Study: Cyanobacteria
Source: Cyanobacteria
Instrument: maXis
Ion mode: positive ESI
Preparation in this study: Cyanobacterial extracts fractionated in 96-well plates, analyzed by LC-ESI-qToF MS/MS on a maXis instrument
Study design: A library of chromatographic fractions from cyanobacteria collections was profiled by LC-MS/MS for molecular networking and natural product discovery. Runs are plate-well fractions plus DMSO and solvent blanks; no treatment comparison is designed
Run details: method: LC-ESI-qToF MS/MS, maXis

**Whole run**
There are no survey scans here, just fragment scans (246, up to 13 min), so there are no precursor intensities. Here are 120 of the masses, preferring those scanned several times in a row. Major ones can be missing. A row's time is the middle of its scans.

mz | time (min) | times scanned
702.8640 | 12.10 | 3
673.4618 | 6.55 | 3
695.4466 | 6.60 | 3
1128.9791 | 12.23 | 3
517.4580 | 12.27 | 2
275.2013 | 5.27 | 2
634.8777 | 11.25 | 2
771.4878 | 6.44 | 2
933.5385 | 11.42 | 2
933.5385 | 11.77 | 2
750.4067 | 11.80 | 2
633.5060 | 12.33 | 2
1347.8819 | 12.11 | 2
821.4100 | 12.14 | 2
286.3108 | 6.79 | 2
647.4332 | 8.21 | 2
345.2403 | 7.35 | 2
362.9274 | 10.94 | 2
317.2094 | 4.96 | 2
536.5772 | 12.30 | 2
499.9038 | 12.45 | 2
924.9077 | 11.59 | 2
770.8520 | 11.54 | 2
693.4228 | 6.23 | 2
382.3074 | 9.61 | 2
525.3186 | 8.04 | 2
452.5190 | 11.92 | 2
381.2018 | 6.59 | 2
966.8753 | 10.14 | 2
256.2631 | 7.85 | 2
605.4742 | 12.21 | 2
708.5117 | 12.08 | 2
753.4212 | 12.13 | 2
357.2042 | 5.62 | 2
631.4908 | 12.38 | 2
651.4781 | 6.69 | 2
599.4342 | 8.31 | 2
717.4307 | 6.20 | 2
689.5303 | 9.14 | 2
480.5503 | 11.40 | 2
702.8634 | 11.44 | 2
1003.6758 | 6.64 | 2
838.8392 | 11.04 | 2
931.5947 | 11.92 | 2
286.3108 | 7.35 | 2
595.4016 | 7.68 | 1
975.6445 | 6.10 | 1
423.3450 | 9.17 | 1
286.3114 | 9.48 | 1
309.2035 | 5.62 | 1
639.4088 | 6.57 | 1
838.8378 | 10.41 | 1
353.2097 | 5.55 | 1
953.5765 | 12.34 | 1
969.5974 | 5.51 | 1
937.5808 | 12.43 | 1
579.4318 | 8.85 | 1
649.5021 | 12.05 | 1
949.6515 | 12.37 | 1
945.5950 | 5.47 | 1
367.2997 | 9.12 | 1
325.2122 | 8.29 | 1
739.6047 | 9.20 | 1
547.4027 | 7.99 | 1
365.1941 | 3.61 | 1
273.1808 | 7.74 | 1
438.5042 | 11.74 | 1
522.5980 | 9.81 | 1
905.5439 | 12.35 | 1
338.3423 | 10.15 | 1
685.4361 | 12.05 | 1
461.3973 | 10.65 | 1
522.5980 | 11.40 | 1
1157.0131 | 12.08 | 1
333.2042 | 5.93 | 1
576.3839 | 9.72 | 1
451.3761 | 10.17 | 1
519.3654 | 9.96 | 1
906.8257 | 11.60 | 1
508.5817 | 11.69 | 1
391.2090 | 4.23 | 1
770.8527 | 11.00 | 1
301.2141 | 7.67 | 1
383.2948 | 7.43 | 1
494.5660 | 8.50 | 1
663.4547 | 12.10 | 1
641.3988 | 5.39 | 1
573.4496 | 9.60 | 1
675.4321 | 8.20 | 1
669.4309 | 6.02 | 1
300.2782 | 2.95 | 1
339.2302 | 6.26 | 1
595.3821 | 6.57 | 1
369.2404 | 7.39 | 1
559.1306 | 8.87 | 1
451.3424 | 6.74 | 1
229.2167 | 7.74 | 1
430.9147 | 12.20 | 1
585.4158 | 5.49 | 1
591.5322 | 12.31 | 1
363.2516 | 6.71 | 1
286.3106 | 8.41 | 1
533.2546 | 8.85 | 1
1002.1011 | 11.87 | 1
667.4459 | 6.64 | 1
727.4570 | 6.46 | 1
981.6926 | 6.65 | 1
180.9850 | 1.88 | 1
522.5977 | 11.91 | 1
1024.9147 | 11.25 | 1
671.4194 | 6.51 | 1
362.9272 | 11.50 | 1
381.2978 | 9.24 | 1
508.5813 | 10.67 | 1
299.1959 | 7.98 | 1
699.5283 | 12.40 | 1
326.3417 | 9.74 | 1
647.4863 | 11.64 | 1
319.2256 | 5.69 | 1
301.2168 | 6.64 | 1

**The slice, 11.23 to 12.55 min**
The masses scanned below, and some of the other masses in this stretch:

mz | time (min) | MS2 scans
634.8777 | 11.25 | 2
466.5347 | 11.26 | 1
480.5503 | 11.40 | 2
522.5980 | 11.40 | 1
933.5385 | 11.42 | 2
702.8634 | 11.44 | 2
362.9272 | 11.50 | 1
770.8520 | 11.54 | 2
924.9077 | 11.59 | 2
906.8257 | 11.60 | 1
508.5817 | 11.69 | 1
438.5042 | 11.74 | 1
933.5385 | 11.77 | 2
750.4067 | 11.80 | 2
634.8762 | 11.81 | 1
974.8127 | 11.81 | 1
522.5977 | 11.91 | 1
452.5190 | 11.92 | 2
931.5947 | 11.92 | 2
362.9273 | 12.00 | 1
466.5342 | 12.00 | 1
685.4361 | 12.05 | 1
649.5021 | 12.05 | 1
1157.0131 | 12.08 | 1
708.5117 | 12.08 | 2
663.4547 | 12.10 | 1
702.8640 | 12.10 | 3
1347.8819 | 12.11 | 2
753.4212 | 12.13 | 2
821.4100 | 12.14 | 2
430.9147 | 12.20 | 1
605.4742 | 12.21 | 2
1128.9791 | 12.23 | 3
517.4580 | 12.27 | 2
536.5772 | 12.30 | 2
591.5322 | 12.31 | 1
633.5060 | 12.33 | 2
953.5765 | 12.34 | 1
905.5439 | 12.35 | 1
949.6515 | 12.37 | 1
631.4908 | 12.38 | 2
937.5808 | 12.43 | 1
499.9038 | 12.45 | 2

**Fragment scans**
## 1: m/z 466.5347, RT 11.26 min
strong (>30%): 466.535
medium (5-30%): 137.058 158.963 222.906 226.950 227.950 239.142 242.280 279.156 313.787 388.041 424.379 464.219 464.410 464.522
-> Best ion formula, uncertain: C32H68N+. A better scan would help confirm this.

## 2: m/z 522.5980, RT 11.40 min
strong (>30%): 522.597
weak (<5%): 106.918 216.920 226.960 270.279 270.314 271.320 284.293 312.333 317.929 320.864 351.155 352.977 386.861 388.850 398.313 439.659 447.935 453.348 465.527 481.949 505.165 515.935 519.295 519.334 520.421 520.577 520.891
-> Best ion formula, uncertain: C36H76N+.

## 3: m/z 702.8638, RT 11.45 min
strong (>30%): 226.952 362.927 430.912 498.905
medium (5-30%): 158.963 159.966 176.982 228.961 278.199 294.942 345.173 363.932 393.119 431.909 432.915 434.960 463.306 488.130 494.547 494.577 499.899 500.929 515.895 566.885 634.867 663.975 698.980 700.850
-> Likely salt cluster ion.

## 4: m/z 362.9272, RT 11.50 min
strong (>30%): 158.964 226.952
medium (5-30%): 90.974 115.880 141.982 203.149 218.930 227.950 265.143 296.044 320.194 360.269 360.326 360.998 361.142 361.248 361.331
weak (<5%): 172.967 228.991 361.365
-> Likely salt cluster ion.

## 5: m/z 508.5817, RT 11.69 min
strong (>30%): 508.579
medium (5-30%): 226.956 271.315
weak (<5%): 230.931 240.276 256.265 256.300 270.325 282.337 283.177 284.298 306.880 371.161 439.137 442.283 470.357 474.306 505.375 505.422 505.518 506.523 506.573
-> The ion is C35H74N+. A better scan would help confirm this.

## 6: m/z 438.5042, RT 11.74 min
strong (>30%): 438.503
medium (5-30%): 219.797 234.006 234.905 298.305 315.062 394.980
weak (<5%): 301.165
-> Best ion formula, uncertain: C30H64N+. A better scan would help confirm this.

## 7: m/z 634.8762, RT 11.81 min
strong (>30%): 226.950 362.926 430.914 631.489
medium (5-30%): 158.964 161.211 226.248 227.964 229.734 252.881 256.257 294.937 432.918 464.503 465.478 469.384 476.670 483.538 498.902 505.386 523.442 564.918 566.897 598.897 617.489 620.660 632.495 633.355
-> Likely salt cluster ion.

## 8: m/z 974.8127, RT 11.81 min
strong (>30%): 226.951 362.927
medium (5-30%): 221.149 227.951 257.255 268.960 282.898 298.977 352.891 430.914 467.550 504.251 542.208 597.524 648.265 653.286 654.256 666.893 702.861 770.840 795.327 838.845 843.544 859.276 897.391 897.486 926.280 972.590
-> Best ion formula, uncertain: C63H108NO6+. A better scan would help confirm this. Much of the strong signal is not assigned to this ion.

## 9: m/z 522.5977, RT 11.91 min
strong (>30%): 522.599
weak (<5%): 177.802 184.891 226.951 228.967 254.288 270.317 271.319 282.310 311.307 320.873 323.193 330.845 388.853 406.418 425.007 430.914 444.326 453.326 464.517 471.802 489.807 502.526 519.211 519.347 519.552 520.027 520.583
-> Best ion formula, uncertain: C36H76N+.

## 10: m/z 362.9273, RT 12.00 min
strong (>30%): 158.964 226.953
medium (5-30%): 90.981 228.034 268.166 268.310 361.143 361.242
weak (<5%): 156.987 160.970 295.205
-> Likely salt cluster ion.

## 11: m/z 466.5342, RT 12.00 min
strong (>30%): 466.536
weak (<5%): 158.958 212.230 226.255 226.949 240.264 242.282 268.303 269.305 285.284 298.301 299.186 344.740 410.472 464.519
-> Best ion formula, uncertain: C32H68N+. A better scan would help confirm this.

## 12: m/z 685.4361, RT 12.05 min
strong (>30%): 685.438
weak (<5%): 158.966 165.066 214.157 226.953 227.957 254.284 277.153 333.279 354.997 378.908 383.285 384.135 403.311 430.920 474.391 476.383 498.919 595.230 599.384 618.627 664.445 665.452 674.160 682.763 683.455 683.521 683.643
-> The ion is C42H63NaO4P+. Another ion of the same compound would help confirm this.

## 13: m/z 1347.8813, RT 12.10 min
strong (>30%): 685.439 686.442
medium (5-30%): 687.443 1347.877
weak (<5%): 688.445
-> The ion is C84H126NaO8P2+. Another ion of the same compound would help confirm this. Much of the strong signal is not assigned to this ion.

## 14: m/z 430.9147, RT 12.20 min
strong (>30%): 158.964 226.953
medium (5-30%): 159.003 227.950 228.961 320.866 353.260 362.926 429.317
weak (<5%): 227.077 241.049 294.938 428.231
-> Likely salt cluster ion.

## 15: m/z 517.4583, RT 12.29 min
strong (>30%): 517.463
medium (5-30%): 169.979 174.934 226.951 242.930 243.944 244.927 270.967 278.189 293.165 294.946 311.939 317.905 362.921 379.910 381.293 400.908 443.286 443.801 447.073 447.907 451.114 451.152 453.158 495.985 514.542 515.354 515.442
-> Best ion formula, uncertain: C32H62NaO3+. Another ion of the same compound would help confirm this.

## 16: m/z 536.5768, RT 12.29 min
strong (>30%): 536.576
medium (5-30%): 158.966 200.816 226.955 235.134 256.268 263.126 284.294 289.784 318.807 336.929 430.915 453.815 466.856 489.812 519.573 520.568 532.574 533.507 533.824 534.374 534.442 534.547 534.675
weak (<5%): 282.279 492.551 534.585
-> Best ion formula, uncertain: C36H74NO+. A better scan would help confirm this.

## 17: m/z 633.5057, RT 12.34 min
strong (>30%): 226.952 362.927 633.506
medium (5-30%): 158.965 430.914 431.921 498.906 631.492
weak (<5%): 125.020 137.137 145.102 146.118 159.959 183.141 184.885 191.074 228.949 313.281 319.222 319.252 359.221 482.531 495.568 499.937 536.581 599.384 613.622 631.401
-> Likely inorganic or metal-containing ion. A better scan would help confirm this.

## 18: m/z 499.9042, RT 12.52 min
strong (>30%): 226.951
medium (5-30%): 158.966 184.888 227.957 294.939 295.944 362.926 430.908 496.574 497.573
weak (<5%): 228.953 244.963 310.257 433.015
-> Likely inorganic or metal-containing ion.

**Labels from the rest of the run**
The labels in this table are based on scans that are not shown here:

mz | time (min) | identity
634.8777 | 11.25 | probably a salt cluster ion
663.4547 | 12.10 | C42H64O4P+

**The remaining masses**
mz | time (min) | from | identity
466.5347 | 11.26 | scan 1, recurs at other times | tentatively C32H68N+ (perhaps background, or a peak's tail)
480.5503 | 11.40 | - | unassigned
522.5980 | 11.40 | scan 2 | tentatively C36H76N+
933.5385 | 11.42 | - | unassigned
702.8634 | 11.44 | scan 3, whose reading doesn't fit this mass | unassigned
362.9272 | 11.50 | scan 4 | probably a salt cluster ion
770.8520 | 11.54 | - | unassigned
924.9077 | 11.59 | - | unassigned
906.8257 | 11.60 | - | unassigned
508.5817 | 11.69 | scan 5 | probably C35H74N+
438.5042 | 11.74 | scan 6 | tentatively C30H64N+
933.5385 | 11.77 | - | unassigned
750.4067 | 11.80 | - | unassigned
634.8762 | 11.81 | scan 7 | probably a salt cluster ion
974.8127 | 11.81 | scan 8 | tentatively C63H108NO6+ (the spectrum may be mixed)
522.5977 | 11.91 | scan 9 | tentatively C36H76N+
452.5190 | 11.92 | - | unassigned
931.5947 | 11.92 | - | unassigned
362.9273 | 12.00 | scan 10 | probably a salt cluster ion
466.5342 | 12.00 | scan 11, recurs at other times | tentatively C32H68N+ (perhaps background, or a peak's tail)
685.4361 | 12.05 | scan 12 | probably C42H63NaO4P+
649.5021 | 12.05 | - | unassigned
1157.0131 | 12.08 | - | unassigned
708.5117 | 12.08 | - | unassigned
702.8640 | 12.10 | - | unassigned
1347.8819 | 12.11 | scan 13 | probably C84H126NaO8P2+ (the spectrum may be mixed)
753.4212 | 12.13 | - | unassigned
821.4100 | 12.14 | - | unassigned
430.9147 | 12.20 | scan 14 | probably a salt cluster ion
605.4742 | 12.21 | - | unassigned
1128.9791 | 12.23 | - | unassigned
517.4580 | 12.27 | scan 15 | tentatively C32H62NaO3+
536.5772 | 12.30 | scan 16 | tentatively C36H74NO+
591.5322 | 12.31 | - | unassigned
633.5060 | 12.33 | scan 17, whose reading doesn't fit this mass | unassigned
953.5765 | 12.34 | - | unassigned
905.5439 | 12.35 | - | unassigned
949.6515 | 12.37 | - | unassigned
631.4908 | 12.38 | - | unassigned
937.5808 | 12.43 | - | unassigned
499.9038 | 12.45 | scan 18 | probably an inorganic or metal-containing ion